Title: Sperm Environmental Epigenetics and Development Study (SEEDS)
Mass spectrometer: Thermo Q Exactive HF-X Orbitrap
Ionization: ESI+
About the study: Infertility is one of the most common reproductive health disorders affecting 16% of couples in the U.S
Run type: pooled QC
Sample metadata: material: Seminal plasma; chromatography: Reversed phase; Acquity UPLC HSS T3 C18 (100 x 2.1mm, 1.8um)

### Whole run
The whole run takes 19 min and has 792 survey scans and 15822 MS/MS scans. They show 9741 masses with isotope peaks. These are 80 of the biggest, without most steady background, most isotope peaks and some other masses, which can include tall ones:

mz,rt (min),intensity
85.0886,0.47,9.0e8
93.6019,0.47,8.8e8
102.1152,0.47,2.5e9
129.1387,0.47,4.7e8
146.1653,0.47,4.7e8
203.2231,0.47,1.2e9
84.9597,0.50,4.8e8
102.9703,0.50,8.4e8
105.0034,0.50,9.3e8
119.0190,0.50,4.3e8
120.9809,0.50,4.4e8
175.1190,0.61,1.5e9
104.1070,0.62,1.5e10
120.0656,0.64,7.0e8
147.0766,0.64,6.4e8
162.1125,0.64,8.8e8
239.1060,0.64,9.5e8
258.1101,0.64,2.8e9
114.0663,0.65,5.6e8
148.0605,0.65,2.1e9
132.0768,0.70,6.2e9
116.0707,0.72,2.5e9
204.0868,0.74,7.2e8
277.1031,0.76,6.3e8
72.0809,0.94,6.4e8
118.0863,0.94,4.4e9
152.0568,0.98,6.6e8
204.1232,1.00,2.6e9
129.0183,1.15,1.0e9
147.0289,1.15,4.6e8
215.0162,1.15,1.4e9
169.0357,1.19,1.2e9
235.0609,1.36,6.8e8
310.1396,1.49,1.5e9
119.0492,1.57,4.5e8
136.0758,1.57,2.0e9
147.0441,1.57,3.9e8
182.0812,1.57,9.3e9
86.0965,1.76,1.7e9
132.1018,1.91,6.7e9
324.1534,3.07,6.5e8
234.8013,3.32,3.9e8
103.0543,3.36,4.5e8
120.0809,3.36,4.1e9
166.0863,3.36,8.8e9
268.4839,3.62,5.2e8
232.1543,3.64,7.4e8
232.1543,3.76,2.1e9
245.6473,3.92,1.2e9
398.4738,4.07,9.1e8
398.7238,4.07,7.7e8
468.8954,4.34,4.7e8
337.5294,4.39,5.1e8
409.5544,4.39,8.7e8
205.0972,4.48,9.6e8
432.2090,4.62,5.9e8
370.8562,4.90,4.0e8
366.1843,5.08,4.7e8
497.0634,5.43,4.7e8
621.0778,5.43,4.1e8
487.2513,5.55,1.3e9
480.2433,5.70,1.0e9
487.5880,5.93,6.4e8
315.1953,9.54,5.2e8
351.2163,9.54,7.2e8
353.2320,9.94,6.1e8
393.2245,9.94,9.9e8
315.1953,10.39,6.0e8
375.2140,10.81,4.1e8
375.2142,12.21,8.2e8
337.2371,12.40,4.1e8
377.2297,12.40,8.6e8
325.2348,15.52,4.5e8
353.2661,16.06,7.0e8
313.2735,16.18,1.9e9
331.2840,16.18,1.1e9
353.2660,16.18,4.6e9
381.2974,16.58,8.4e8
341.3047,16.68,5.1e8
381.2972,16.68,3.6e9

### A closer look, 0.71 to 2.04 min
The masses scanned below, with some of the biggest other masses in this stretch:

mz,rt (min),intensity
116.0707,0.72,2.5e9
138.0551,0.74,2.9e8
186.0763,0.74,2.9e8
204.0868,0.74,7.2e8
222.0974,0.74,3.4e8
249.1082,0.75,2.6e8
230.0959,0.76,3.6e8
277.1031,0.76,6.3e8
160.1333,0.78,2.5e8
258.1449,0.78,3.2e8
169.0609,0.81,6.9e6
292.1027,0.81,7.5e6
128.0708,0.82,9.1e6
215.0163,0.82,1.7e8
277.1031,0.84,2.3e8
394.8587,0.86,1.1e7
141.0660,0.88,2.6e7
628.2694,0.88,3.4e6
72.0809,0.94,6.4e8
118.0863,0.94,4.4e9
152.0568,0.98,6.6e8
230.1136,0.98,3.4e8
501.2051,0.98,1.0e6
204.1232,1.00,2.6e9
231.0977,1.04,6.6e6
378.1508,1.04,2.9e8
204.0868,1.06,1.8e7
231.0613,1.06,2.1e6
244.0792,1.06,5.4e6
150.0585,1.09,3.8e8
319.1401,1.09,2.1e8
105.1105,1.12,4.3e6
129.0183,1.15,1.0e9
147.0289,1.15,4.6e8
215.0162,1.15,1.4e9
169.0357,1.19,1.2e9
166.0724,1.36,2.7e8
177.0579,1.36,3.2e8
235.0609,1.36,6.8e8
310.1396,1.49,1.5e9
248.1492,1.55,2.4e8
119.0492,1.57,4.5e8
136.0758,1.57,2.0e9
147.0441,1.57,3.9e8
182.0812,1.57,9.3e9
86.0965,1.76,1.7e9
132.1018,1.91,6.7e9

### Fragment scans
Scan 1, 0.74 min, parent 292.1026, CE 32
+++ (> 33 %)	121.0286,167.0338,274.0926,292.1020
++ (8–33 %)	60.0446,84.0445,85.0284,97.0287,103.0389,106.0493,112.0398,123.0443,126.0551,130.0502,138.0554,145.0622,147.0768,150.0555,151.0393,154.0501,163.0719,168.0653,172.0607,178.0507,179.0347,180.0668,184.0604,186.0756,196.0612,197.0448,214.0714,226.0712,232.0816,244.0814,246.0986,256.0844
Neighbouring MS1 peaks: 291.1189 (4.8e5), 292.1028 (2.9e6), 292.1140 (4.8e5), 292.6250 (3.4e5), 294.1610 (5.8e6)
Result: The ion is C11H18NO8+. Confidence 1.00.
Peaks: m/z 60.0446 C2H6NO+; m/z 84.0445 C4H6NO+; m/z 85.0284 C4H5O2+; m/z 97.0287 C5H5O2+; m/z 103.0389 C4H7O3+; m/z 106.0493 C3H8NO3+; m/z 112.0398 C5H6NO2+; m/z 121.0286 C7H5O2+; m/z 123.0443 C7H7O2+; m/z 126.0551 C6H8NO2+; m/z 130.0502 C5H8NO3+; m/z 138.0554 C7H8NO2+; m/z 150.0555 C8H8NO2+; m/z 151.0393 C8H7O3+; m/z 154.0501 C7H8NO3+; m/z 167.0338 C8H7O4+; m/z 168.0653 C8H10NO3+; m/z 172.0607 C7H10NO4+; m/z 178.0507 C9H8NO3+; m/z 179.0347 C9H7O4+; m/z 184.0604 C8H10NO4+; m/z 186.0756 C8H12NO4+; m/z 196.0612 C9H10NO4+; m/z 197.0448 C9H9O5+; m/z 214.0714 C9H12NO5+; m/z 226.0712 C10H12NO5+; m/z 232.0816 C9H14NO6+; m/z 244.0814 C10H14NO6+; m/z 274.0926 C11H16NO7+; m/z 292.1020 precursor

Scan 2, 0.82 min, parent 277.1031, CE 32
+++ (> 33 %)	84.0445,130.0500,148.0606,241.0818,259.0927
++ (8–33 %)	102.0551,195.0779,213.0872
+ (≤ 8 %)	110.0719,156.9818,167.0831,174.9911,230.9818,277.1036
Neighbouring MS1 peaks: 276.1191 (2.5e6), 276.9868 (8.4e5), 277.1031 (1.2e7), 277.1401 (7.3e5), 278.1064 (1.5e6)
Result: Ion C10H17N2O7+, likely [M+H]+ of C10H16N2O7; structure open. Confidence 0.93. Class: Carboxylic acids and derivatives.
Peaks: m/z 84.0445 C4H6NO+; m/z 102.0551 C4H8NO2+; m/z 130.0500 C5H8NO3+; m/z 148.0606 C5H10NO4+; m/z 213.0872 C9H13N2O4+; m/z 241.0818 C10H13N2O5+; m/z 259.0927 C10H15N2O6+; m/z 277.1036 precursor
Structure candidates for C10H16N2O7 [M+H]+, most likely first: Glu-glu, NC(CCC(=O)O)C(=O)NC(CCC(=O)O)C(=O)O (0.19); .gamma.-Glutamyl-L-glutamic Acid, NC(CCC(=O)NC(CCC(=O)O)C(=O)O)C(=O)O (0.04); none of these (0.77)

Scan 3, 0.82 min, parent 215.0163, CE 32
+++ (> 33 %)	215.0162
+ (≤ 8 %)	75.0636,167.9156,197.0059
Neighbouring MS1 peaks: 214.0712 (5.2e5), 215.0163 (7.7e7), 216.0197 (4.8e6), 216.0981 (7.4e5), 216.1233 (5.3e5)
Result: The ion is C6H8NaO7+. Confidence 0.97.
Peaks: m/z 197.0059 C6H6NaO6+; m/z 215.0162 precursor
Structure candidates for C6H8O7 [M+Na]+, most likely first: Citric acid, O=C(O)CC(O)(CC(=O)O)C(=O)O (0.30); Glucaro-1,4-lactone, O=C1OC(C(O)C(=O)O)C(O)C1O (0.04); none of these (0.66)

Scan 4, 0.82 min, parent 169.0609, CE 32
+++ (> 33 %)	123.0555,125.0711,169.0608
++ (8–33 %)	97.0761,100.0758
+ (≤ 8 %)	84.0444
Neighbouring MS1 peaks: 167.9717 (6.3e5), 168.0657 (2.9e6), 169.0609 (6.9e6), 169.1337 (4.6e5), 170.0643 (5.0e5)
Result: The ion is C7H9N2O3+. Confidence 1.00. Class: Azoles.
Peaks: m/z 84.0444 C4H6NO+; m/z 97.0761 C5H9N2+; m/z 123.0555 C6H7N2O+; m/z 125.0711 C6H9N2O+; m/z 169.0608 precursor

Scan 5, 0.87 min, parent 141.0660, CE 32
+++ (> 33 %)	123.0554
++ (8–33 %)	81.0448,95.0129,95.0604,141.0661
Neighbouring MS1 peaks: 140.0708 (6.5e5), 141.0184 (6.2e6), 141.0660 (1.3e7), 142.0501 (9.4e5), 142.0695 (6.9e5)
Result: The ion is C6H9N2O2+. Confidence 1.00. Class: Azoles.
Peaks: m/z 81.0448 C4H5N2+; m/z 95.0129 C5H3O2+; m/z 95.0604 C5H7N2+; m/z 123.0554 C6H7N2O+; m/z 141.0661 precursor

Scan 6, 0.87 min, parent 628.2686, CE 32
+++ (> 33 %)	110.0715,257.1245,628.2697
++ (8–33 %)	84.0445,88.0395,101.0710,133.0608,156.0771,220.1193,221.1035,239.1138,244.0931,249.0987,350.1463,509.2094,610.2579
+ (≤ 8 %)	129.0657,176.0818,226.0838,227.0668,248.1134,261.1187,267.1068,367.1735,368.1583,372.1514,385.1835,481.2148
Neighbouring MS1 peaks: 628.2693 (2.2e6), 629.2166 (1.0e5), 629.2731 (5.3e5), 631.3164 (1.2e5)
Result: Ion C24H38N9O11+, likely [M+H]+ of C24H37N9O11; structure open. Confidence 1.00. Class: Polypeptides.
Peaks: m/z 84.0445 C4H6NO+; m/z 88.0395 C3H6NO2+; m/z 101.0710 C4H9N2O+; m/z 110.0715 C5H8N3+; m/z 129.0657 C5H9N2O2+; m/z 133.0608 C4H9N2O3+; m/z 156.0771 C6H10N3O2+; m/z 176.0818 C9H10N3O+; m/z 220.1193 C10H14N5O+; m/z 221.1035 C10H13N4O2+; m/z 226.0838 C10H8N7+; m/z 239.1138 C10H15N4O3+; m/z 244.0931 C9H14N3O5+; m/z 249.0987 C11H13N4O3+; m/z 257.1245 C10H17N4O4+; m/z 261.1187 C9H17N4O5+; m/z 267.1068 C10H19O8+; m/z 350.1463 C15H20N5O5+; m/z 367.1735 C15H23N6O5+; m/z 385.1835 C15H25N6O6+; m/z 509.2094 C20H29N8O8+; m/z 610.2579 C24H36N9O10+; m/z 628.2697 precursor
Structure candidates for C24H37N9O11 [M+H]+, most likely first: CC(O)C(NC(=O)C(Cc1cnc[nH]1)NC(=O)C(CCC(N)=O)NC(=O)C(CCC(N)=O)NC(=O)C(N)CC(=O)O)C(=O)O (in silico) (0.20); none of these (0.80)

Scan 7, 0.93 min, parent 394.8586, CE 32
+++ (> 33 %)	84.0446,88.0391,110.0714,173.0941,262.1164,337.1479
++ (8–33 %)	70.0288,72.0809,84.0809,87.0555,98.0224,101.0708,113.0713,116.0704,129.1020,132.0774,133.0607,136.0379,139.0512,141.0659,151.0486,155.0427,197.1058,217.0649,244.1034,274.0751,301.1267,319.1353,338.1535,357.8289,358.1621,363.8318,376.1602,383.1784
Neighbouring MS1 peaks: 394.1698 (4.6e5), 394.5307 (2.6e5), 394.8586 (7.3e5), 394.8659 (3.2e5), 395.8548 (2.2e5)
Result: Small ions: 141.0659 C6H9N2O2+, 129.1020 C6H13N2O+, 116.0704 C5H10NO2+, 113.0713 C5H9N2O+, 110.0714 C5H8N3+, 101.0708 C4H9N2O+, 88.0391 C3H6NO2+, 87.0555 C3H7N2O+, 84.0809 C5H10N+, 84.0446 C4H6NO+, 72.0809 C4H10N+, 70.0288 C3H4NO+. The spectrum may be mixed.

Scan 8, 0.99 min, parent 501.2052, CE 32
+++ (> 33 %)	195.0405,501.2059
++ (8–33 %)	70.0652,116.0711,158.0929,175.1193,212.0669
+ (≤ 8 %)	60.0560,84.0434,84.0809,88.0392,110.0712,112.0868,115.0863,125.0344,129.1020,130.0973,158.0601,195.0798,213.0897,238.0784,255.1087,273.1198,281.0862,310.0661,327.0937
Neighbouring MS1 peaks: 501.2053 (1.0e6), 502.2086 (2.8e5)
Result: Small ions: 130.0973 C5H12N3O+, 129.1020 C6H13N2O+, 116.0711 C5H10NO2+, 115.0863 C5H11N2O+, 112.0868 C5H10N3+, 110.0712 C5H8N3+, 88.0392 C3H6NO2+, 84.0809 C5H10N+, 70.0652 C4H8N+.

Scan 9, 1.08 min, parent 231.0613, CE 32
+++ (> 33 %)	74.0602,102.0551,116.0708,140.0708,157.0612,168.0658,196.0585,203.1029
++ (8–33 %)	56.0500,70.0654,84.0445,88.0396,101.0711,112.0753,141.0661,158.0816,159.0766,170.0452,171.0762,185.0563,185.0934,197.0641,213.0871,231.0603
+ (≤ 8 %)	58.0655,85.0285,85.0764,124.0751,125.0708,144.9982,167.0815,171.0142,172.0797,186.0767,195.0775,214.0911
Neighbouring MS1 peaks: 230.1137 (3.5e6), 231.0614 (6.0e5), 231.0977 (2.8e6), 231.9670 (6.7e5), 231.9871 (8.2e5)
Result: Mass differences fit C2H2O3 to 157.0612. Small ions: 171.0762 C7H11N2O3+, 170.0452 C7H8NO4+, 168.0658 C8H10NO3+, 159.0766 C6H11N2O3+, 157.0612 C6H9N2O3+, 141.0661 C6H9N2O2+, 125.0708 C6H9N2O+, 116.0708 C5H10NO2+, 102.0551 C4H8NO2+, 101.0711 C4H9N2O+, 88.0396 C3H6NO2+, 85.0764 C4H9N2+, 85.0285 C4H5O2+, 84.0445 C4H6NO+, 74.0602 C3H8NO+, 70.0654 C4H8N+, 56.0500 C3H6N+. The spectrum may be mixed.

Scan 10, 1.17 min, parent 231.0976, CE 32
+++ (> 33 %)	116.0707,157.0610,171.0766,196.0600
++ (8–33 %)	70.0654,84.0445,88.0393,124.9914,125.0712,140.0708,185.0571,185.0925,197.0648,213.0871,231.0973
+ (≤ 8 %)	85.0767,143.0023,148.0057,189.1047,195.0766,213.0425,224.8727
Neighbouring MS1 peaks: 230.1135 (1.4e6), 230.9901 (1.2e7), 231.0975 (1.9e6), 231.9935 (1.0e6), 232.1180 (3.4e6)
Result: [M+H]+ of C9H14N2O5; a weak lead is Aspartyl-proline, NC(CC(=O)O)C(=O)N1CCCC1C(=O)O or something close to it. Confidence 0.69. Class: Carboxylic acids and derivatives. The spectrum may be mixed.
Peaks: m/z 70.0654 C4H8N+; m/z 84.0445 C4H6NO+; m/z 85.0767 C4H9N2+; m/z 88.0393 C3H6NO2+; m/z 116.0707 C5H10NO2+; m/z 125.0712 C6H9N2O+; m/z 140.0708 C7H10NO2+; m/z 157.0610 C6H9N2O3+; m/z 171.0766 C7H11N2O3+; m/z 185.0925 C8H13N2O3+; m/z 195.0766 C9H11N2O3+; m/z 196.0600 C9H10NO4+; m/z 213.0871 C9H13N2O4+; m/z 231.0973 precursor

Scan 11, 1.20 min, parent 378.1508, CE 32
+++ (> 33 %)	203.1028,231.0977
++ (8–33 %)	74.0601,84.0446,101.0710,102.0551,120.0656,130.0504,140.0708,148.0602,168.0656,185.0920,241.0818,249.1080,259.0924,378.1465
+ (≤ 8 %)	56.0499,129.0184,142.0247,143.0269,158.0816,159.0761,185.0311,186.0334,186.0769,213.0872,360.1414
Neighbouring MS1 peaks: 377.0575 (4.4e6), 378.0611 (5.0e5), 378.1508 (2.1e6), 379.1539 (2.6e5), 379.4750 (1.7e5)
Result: [M+H]+ of C14H23N3O9; a weak lead is Thr-Glu-Glu, CC(O)C(N)C(=O)NC(CCC(=O)O)C(=O)NC(CCC(=O)O)C(=O)O or something close to it. Confidence 0.52.
Peaks: m/z 56.0499 C3H6N+; m/z 74.0601 C3H8NO+; m/z 84.0446 C4H6NO+; m/z 101.0710 C4H9N2O+; m/z 102.0551 C4H8NO2+; m/z 120.0656 C4H10NO3+; m/z 129.0184 C5H5O4+; m/z 130.0504 C5H8NO3+; m/z 140.0708 C7H10NO2+; m/z 142.0247 C4H4N3O3+; m/z 148.0602 C5H10NO4+; m/z 158.0816 C7H12NO3+; m/z 159.0761 C6H11N2O3+; m/z 168.0656 C8H10NO3+; m/z 185.0920 C8H13N2O3+; m/z 186.0769 C8H12NO4+; m/z 203.1028 C8H15N2O4+; m/z 213.0872 C9H13N2O4+; m/z 231.0977 C9H15N2O5+; m/z 241.0818 C10H13N2O5+; m/z 249.1080 C9H17N2O6+; m/z 259.0924 C10H15N2O6+; m/z 360.1414 C14H22N3O8+; m/z 378.1465 precursor
Structure candidates for C14H23N3O9 [M+H]+, most likely first: Thr-Glu-Glu, CC(O)C(N)C(=O)NC(CCC(=O)O)C(=O)NC(CCC(=O)O)C(=O)O (0.35); none of these (0.65)

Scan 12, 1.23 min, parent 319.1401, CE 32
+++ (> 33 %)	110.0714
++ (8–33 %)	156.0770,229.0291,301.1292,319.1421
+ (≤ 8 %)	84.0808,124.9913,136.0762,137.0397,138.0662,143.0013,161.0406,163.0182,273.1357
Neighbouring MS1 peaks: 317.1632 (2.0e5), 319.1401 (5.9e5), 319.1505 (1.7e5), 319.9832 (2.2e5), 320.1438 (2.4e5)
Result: Mass differences fit H2O to 301.1292. Small ions: 156.0770 C6H10N3O2+, 138.0662 C6H8N3O+, 110.0714 C5H8N3+, 84.0808 C5H10N+. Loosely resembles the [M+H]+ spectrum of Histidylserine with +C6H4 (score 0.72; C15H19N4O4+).

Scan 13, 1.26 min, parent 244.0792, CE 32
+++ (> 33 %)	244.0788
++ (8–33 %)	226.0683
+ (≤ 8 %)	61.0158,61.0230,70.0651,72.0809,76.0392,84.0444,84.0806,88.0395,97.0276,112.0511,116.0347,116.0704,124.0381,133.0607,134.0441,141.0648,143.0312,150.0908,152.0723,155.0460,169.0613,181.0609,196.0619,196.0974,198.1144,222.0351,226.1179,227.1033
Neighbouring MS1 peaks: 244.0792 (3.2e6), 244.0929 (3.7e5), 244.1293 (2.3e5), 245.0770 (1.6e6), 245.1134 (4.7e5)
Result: Ion C8H15NNaO6+, likely [M+Na]+ of C8H15NO6; structure open. This scan alone may not settle the call. Confidence 0.80.
Peaks: m/z 70.0651 C4H8N+; m/z 72.0809 C4H10N+; m/z 76.0392 C2H6NO2+; m/z 84.0444 C4H6NO+; m/z 84.0806 C5H10N+; m/z 88.0395 C3H6NO2+; m/z 97.0276 C5H5O2+; m/z 116.0347 C4H6NO3+; m/z 116.0704 C5H10NO2+; m/z 134.0441 C4H8NO4+; m/z 143.0312 C4H8NaO4+; m/z 226.0683 C8H13NNaO5+; m/z 244.0788 precursor

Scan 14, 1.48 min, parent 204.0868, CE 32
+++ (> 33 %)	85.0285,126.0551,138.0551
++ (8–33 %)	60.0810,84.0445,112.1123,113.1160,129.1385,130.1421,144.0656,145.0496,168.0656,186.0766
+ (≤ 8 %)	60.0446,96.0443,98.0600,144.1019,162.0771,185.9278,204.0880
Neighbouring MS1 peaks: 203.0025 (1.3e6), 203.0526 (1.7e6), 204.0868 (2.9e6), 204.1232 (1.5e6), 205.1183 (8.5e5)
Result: [M+H-H2O]+ of C8H15NO6; best candidate, uncertain: N-acetylglucosamine, CC(=O)NC1C(O)OC(CO)C(O)C1O. Confidence 0.56. Class: Organooxygen compounds.
Peaks: m/z 60.0446 C2H6NO+; m/z 60.0810 C3H10N+; m/z 84.0445 C4H6NO+; m/z 85.0285 C4H5O2+; m/z 96.0443 C5H6NO+; m/z 98.0600 C5H8NO+; m/z 126.0551 C6H8NO2+; m/z 138.0551 C7H8NO2+; m/z 144.0656 C6H10NO3+; m/z 145.0496 C6H9O4+; m/z 162.0771 C6H12NO4+; m/z 168.0656 C8H10NO3+; m/z 186.0766 C8H12NO4+; m/z 204.0880 precursor
Structure candidates, most likely first: N-acetylglucosamine, CC(=O)NC1C(O)OC(CO)C(O)C1O as [M+H-H2O]+ (0.56); N-Acetyl-glucopyranosylamine, CC(=O)NC1OC(CO)C(O)C(O)C1O as [M+H-H2O]+ (0.09); CC1=NC2C(O1)OC(CO)C(O)C2O as [M+H]+ (0.03); none of these (0.32)

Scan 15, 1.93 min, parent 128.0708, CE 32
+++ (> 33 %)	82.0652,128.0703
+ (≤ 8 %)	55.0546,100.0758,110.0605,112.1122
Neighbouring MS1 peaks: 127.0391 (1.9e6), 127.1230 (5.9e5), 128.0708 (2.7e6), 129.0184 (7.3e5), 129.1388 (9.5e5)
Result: The ion is C6H10NO2+. Confidence 1.00.
Peaks: m/z 55.0546 C4H7+; m/z 82.0652 C5H8N+; m/z 100.0758 C5H10NO+; m/z 110.0605 C6H8NO+; m/z 128.0703 precursor

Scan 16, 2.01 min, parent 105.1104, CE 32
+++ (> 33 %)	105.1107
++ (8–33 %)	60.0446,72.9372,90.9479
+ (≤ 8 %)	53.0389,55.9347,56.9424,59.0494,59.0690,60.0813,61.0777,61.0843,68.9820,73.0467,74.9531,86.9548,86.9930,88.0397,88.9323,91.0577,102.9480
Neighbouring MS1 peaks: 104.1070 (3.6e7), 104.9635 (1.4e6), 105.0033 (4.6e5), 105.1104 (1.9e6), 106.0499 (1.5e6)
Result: Unassigned. The spectrum may be mixed.

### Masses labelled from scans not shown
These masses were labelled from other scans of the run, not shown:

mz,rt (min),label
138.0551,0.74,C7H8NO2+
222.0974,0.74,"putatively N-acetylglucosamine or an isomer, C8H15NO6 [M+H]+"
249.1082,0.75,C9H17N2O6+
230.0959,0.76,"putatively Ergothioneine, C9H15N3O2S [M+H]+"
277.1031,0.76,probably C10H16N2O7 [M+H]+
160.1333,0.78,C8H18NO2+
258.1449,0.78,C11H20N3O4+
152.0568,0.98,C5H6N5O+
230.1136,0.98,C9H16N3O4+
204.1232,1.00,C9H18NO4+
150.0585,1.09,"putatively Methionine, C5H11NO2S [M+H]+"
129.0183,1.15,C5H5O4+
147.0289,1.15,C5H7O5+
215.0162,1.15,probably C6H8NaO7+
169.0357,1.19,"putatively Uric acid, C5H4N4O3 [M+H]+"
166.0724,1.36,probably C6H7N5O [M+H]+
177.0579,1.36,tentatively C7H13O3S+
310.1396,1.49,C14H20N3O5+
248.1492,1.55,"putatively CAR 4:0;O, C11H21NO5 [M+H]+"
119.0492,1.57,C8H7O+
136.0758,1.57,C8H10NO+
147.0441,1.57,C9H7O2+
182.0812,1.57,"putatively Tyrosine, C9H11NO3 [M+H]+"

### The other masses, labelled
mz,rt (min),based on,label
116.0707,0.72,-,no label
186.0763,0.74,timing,probably [M+H-2H2O]+ of the molecule that gives 222.0974 (putatively N-acetylglucosamine or an isomer)
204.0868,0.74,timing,probably [M+H-H2O]+ of the molecule that gives 222.0974 (putatively N-acetylglucosamine or an isomer)
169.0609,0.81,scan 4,C7H9N2O3+
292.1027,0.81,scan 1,C11H18NO8+
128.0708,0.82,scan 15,C6H10NO2+
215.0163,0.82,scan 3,C6H8NaO7+
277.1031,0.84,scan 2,probably C10H16N2O7 [M+H]+
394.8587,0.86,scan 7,no label
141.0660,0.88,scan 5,C6H9N2O2+
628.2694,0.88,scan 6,probably C24H37N9O11 [M+H]+
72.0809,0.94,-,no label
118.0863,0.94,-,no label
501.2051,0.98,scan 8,no label
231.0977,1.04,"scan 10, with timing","tentatively Aspartyl-proline or an isomer, C9H14N2O5 [M+H]+ (the spectrum may be mixed), though it may just be an in-source fragment of the molecule that gives 378.1508 (tentatively Thr-Glu-Glu or an isomer)"
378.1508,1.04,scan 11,"tentatively Thr-Glu-Glu or an isomer, C14H23N3O9 [M+H]+"
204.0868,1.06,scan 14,"tentatively N-acetylglucosamine, C8H15NO6 [M+H-H2O]+"
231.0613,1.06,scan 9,no label
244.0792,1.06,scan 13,probably C8H15NO6 [M+Na]+
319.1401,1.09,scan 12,no label
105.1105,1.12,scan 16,no label
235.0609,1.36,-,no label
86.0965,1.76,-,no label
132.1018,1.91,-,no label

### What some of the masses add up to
- At 0.74 min, 3 masses probably come from one molecule, putatively N-acetylglucosamine or an isomer (C8H15NO6): 222.0974 [M+H]+, 204.0868 [M+H-H2O]+ and 186.0763 [M+H-2H2O]+.